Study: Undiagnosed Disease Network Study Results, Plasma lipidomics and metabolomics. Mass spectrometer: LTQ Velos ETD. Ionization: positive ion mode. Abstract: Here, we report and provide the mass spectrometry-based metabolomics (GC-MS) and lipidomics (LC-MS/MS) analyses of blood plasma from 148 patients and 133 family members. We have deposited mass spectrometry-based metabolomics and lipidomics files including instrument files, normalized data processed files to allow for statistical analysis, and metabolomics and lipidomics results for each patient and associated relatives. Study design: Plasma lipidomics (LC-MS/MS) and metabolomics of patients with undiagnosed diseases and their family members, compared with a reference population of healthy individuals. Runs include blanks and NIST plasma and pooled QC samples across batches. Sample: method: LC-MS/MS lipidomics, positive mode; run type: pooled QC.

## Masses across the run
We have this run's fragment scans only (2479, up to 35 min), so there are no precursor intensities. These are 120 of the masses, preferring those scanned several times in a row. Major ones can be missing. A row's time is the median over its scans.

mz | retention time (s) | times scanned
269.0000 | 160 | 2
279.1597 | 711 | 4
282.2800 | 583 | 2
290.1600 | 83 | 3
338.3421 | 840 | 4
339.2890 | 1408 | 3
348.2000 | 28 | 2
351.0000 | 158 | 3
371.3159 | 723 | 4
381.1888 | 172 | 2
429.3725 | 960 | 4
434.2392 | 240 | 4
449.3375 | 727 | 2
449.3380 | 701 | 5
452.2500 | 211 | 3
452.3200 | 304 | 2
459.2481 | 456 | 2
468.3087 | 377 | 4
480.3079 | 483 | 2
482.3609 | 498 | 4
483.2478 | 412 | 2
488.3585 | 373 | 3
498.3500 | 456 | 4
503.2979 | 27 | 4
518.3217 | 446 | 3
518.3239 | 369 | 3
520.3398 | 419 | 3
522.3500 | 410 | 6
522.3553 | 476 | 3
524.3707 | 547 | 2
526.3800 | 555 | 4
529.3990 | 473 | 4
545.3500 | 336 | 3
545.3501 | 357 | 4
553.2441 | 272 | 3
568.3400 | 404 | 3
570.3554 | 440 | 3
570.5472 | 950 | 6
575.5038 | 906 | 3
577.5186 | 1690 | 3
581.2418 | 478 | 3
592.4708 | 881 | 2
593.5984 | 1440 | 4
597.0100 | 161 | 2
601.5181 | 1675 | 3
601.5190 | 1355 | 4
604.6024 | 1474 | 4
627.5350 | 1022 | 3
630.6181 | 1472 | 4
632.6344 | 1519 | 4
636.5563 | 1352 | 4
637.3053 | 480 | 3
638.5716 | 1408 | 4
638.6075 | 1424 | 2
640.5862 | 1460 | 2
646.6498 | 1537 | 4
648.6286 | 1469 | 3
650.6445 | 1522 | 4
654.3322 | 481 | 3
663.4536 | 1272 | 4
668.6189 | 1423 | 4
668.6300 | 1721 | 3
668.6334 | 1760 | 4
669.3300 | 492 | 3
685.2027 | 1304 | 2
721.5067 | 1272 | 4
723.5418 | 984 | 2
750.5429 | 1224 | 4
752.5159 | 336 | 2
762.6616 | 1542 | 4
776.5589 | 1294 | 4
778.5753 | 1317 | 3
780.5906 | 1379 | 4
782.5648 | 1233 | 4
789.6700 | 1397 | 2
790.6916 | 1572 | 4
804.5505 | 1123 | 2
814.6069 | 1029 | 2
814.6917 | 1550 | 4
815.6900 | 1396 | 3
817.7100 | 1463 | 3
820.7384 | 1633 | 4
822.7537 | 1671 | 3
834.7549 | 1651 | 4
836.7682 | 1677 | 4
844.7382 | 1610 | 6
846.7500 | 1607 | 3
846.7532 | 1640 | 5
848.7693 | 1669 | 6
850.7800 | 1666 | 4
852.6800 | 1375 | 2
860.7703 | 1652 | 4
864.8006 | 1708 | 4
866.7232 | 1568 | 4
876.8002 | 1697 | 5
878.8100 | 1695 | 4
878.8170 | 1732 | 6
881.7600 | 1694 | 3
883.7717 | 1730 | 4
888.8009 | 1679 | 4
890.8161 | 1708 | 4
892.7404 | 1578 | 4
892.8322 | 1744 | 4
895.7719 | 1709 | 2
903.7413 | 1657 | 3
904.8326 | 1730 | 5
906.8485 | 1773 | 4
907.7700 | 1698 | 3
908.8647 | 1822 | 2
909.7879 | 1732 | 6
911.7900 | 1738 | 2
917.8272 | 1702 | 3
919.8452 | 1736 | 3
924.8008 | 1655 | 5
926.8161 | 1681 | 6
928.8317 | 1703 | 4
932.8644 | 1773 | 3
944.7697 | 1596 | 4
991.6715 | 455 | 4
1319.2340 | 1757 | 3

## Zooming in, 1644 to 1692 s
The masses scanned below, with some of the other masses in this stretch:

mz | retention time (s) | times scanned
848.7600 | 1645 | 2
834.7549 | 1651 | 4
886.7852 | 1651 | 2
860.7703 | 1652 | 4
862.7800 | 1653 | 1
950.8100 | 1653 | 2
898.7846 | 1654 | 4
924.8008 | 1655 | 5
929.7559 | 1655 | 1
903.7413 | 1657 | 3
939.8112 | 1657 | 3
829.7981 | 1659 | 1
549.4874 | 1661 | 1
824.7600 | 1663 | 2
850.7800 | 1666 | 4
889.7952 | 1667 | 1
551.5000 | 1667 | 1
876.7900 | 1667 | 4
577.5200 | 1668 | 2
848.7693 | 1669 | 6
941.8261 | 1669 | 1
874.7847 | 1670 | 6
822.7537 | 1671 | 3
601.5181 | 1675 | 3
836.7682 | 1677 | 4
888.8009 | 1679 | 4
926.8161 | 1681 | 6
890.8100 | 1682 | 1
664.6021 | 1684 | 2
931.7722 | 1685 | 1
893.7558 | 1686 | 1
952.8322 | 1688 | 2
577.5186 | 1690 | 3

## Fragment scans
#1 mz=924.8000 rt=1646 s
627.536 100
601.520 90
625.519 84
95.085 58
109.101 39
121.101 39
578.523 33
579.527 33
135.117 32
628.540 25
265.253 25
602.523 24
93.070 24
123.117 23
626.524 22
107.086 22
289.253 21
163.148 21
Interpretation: Lipid: TG 56:6 (C59H102O6, [M+NH4]+).
Annotated peaks:
- m/z 93.070 C7H9+
- m/z 95.085 C7H11+
- m/z 107.086 C8H11+
- m/z 109.101 C8H13+
- m/z 121.101 C9H13+
- m/z 123.117 C9H15+
- m/z 135.117 C10H15+
- m/z 163.148 C12H19+
- m/z 265.253 C18H33O+
- m/z 289.253 C20H33O+
- m/z 601.520 C39H69O4+
- m/z 625.519 C41H69O4+
- m/z 627.536 C41H71O4+

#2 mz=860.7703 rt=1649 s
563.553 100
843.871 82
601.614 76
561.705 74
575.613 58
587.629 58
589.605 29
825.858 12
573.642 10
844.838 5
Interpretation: Ion formula probably C54H102NO6+.

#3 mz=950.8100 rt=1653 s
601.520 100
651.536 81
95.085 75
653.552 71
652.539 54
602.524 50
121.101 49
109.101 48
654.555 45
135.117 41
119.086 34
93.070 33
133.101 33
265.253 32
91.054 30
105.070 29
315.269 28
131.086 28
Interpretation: Ion formula probably C61H108NO6+.
Annotated peaks:
- m/z 91.054 C7H7+
- m/z 93.070 C7H9+
- m/z 95.085 C7H11+
- m/z 105.070 C8H9+
- m/z 109.101 C8H13+
- m/z 119.086 C9H11+
- m/z 121.101 C9H13+
- m/z 131.086 C10H11+
- m/z 133.101 C10H13+
- m/z 135.117 C10H15+
- m/z 265.253 C18H33O+
- m/z 315.269 C22H35O+
- m/z 601.520 C39H69O4+
- m/z 651.536 C43H71O4+
- m/z 653.552 C43H73O4+
- m/z 654.555 C43H74O4+•

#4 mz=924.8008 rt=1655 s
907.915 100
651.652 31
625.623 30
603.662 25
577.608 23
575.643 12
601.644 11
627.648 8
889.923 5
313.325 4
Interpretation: Ion formula C59H106NO6+; adduct and structure open. A better scan would help confirm this.

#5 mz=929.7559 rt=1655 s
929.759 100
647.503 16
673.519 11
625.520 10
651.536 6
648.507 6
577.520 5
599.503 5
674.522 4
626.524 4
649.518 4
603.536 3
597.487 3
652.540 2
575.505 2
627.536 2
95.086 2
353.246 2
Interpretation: Elutes with scan 1, and the two masses fit one molecule, C59H102O6, as [M+NH4]+ there and [M+Na]+ here. So this ion is probably C59H102NaO6+.
Annotated peaks:
- m/z 95.086 C7H11+
- m/z 575.505 C37H67O4+
- m/z 577.520 C37H69O4+
- m/z 603.536 C39H71O4+
- m/z 627.536 C41H71O4+
- m/z 651.536 C43H71O4+
- m/z 673.519 C43H70NaO4+
- m/z 929.759 precursor

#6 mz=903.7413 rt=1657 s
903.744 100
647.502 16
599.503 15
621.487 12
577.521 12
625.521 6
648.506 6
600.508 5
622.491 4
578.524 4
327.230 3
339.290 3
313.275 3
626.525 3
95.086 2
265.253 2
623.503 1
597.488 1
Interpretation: Likely formula C57H100O6 ([M+Na]+, ion C57H100NaO6+). Likely class: Glycerolipids.
Annotated peaks:
- m/z 95.086 C7H11+
- m/z 265.253 C18H33O+
- m/z 313.275 C19H37O3+
- m/z 327.230 C20H32NaO2+
- m/z 339.290 C21H39O3+
- m/z 577.521 C37H69O4+
- m/z 625.521 C41H69O4+
- m/z 647.502 C41H68NaO4+
- m/z 903.744 precursor

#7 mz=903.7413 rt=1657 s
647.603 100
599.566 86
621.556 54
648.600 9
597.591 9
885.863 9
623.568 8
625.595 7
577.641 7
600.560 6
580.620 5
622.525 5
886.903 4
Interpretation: Ion formula C57H100NaO6+; adduct and structure open. A better scan would help confirm this.

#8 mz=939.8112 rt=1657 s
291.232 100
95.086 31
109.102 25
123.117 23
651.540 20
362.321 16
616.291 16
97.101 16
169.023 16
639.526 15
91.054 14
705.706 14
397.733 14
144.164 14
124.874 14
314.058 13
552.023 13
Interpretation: Ion formula probably C59H107N2O6+. This ion alone may not settle the call.
Annotated peaks:
- m/z 91.054 C7H7+
- m/z 95.086 C7H11+
- m/z 97.101 C7H13+
- m/z 109.102 C8H13+
- m/z 123.117 C9H15+
- m/z 291.232 C19H31O2+
- m/z 705.706 C49H89N2+

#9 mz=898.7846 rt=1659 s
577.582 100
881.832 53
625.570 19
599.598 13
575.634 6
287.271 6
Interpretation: Comes out with scan 6, and together they fit one molecule, C57H100O6, as [M+Na]+ there and [M+NH4]+ here. The ion is then C57H104NO6+.
Annotated peaks:
- m/z 599.598 C38H79O4+

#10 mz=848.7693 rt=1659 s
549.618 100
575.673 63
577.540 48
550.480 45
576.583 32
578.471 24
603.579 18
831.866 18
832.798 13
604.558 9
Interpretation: Ion formula probably C53H102NO6+.

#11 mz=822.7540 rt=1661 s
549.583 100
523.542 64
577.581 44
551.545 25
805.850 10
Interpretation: Ion formula probably C51H100NO6+.

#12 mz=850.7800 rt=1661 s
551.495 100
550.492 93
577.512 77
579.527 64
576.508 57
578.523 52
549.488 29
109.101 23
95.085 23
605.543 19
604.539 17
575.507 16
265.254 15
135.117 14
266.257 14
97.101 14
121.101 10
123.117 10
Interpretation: Ion formula probably C53H102NO6+. The selected precursor is its M+2 isotope peak.

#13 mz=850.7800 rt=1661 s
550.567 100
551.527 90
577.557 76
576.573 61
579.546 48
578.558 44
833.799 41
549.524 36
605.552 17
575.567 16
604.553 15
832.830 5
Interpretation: Ion formula probably C53H102NO6+. The selected precursor is its M+2 isotope peak.

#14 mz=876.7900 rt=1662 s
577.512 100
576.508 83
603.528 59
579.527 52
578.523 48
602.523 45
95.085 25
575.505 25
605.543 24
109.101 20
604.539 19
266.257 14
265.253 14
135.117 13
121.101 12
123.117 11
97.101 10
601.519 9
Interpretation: Ion formula probably C55H104NO6+. The selected precursor is its M+2 isotope peak.

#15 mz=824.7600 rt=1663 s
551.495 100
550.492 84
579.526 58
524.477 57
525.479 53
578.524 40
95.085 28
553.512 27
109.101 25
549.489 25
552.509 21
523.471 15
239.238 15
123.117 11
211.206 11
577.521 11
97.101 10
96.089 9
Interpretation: Ion formula probably C51H100NO6+. The selected precursor is its M+2 isotope peak.

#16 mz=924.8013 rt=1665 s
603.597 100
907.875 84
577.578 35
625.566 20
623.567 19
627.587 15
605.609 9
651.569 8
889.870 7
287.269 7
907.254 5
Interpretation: Ion formula C59H106NO6+; adduct and structure open. Likely class: Glycerolipids. A better scan would help confirm this.
Annotated peaks:
- m/z 623.567 C42H73NO2+•
- m/z 651.569 C44H75O3+

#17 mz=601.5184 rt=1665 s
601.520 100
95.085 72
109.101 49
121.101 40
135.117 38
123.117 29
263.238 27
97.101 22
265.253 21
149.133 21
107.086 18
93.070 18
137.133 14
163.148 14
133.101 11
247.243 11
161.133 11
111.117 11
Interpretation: Ion formula probably C39H69O4+.
Annotated peaks:
- m/z 93.070 C7H9+
- m/z 95.085 C7H11+
- m/z 97.101 C7H13+
- m/z 107.086 C8H11+
- m/z 109.101 C8H13+
- m/z 111.117 C8H15+
- m/z 121.101 C9H13+
- m/z 123.117 C9H15+
- m/z 133.101 C10H13+
- m/z 135.117 C10H15+
- m/z 137.133 C10H17+
- m/z 149.133 C11H17+
- m/z 161.133 C12H17+
- m/z 163.148 C12H19+
- m/z 247.243 C18H31+
- m/z 263.238 C18H31O+
- m/z 265.253 C18H33O+
- m/z 601.520 precursor

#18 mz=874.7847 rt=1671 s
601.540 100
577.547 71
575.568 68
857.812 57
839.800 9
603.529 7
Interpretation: Ion formula C55H104NO6+; adduct and structure open. A better scan would help confirm this.

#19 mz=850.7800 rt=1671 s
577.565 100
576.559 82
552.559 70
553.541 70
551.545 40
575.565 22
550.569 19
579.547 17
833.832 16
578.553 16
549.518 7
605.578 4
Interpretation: Ion formula probably C53H102NO6+. The selected precursor is its M+2 isotope peak.

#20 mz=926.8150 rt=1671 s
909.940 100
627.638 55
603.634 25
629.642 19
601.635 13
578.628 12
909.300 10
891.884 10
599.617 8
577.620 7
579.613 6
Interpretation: Ion formula probably C59H108NO6+.

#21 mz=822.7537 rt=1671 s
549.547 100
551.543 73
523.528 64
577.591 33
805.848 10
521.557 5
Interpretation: Ion formula probably C51H100NO6+. A better scan would help confirm this.

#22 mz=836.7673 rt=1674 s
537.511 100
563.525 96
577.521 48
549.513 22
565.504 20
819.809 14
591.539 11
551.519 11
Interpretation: Ion formula probably C52H102NO6+.
Annotated peaks:
- m/z 577.521 C37H69O4+

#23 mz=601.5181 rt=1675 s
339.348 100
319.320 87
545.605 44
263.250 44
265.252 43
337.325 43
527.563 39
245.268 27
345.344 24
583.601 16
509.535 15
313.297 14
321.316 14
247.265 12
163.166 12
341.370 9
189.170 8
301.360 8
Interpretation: Ion formula probably C39H69O4+. A better scan would help confirm this.

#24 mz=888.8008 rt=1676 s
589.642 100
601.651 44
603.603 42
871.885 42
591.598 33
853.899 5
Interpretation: Ion formula probably C56H106NO6+. A better scan would help confirm this.

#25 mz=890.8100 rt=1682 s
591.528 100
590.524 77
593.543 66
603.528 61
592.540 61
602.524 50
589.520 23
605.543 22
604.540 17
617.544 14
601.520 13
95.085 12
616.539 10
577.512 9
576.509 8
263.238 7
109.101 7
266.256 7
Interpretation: Ion formula C56H106NO6+; adduct and structure open. The selected precursor is its M+2 isotope peak.

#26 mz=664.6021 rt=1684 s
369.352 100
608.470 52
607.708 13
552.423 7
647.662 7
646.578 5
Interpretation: CE 18:3, C45H74O2, [M+NH4]+; cholesteryl ester by its class-specific fragments.
Annotated peaks:
- m/z 369.352 C27H45+

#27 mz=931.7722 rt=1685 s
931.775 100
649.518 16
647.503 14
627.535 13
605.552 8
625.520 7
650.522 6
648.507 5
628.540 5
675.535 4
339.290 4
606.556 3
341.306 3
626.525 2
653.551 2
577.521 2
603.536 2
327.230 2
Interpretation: Likely formula C59H104O6 ([M+Na]+, ion C59H104NaO6+). Likely class: Glycerolipids.
Annotated peaks:
- m/z 327.230 C20H32NaO2+
- m/z 339.290 C21H39O3+
- m/z 341.306 C21H41O3+
- m/z 577.521 C37H69O4+
- m/z 605.552 C39H73O4+
- m/z 647.503 C41H68NaO4+
- m/z 675.535 C43H72NaO4+
- m/z 931.775 precursor

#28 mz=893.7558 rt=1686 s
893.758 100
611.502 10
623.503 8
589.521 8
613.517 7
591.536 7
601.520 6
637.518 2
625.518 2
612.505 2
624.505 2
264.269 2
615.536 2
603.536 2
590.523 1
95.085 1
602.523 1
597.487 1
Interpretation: Likely formula C56H102O6 ([M+Na]+, ion C56H102NaO6+). Likely class: Glycerolipids.
Annotated peaks:
- m/z 95.085 C7H11+
- m/z 589.521 C38H69O4+
- m/z 591.536 C38H71O4+
- m/z 603.536 C39H71O4+
- m/z 623.503 C39H68NaO4+
- m/z 637.518 C40H70NaO4+
- m/z 893.758 precursor

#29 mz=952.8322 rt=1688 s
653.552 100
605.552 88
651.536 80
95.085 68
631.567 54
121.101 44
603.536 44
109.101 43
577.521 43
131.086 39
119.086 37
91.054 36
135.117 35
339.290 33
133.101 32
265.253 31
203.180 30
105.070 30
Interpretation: [M+NH4]+ of TG 58:6, C61H106O6 (rule-based lipid annotation).
Annotated peaks:
- m/z 91.054 C7H7+
- m/z 95.085 C7H11+
- m/z 105.070 C8H9+
- m/z 109.101 C8H13+
- m/z 119.086 C9H11+
- m/z 121.101 C9H13+
- m/z 131.086 C10H11+
- m/z 133.101 C10H13+
- m/z 135.117 C10H15+
- m/z 203.180 C15H23+
- m/z 265.253 C18H33O+
- m/z 339.290 C21H39O3+
- m/z 577.521 C37H69O4+
- m/z 603.536 C39H71O4+
- m/z 605.552 C39H73O4+
- m/z 631.567 C41H75O4+
- m/z 651.536 C43H71O4+
- m/z 653.552 C43H73O4+

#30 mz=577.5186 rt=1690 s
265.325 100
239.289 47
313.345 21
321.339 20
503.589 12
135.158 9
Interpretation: Ion formula C37H69O4+; adduct and structure open. A better scan would help confirm this.

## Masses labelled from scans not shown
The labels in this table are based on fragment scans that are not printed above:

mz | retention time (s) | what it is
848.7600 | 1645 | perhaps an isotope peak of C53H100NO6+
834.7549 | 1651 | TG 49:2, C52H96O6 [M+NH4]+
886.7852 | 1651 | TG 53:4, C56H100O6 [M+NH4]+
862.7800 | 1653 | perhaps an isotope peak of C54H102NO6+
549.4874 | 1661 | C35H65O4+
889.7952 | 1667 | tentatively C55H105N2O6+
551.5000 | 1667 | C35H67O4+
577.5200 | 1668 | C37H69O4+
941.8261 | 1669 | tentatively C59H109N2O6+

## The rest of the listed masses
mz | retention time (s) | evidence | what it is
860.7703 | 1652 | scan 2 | tentatively C54H102NO6+
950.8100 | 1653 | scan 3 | tentatively C61H108NO6+
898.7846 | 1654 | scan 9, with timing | probably [M+NH4]+ of the molecule that gives 903.7413 (C57H100O6)
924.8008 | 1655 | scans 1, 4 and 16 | TG 56:6, C59H102O6 [M+NH4]+
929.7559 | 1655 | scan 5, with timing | probably [M+Na]+ of the molecule that gives 924.8008 (TG 56:6)
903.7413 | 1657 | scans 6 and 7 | probably C57H100O6 [M+Na]+
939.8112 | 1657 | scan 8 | tentatively C59H107N2O6+
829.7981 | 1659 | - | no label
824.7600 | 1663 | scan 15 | perhaps an isotope peak of C51H100NO6+
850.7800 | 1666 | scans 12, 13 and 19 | perhaps an isotope peak of C53H102NO6+
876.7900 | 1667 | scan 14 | perhaps an isotope peak of C55H104NO6+
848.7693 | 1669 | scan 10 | tentatively C53H102NO6+
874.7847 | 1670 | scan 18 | probably C55H104NO6+
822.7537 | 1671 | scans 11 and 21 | tentatively C51H100NO6+
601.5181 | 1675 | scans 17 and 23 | tentatively C39H69O4+
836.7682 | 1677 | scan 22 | tentatively C52H102NO6+
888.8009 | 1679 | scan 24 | tentatively C56H106NO6+
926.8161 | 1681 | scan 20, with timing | probably [M+NH4]+ of the molecule that gives 931.7722 (C59H104O6)
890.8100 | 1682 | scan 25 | perhaps an isotope peak of C56H106NO6+
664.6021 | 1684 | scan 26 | CE 18:3, C45H74O2 [M+NH4]+
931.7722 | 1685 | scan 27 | probably C59H104O6 [M+Na]+
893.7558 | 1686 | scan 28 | probably C56H102O6 [M+Na]+
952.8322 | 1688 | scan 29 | TG 58:6, C61H106O6 [M+NH4]+
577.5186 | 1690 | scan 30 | probably C37H69O4+

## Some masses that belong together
- At 1655 s, 2 masses probably come from one molecule, TG 56:6 (C59H102O6): 924.8008 [M+NH4]+ and 929.7559 [M+Na]+.
- At 1657 s, 2 masses probably come from one molecule, C57H100O6: 903.7413 [M+Na]+ and 898.7846 [M+NH4]+.
- At 1685 s, 2 masses probably come from one molecule, C59H104O6: 931.7722 [M+Na]+ and 926.8161 [M+NH4]+.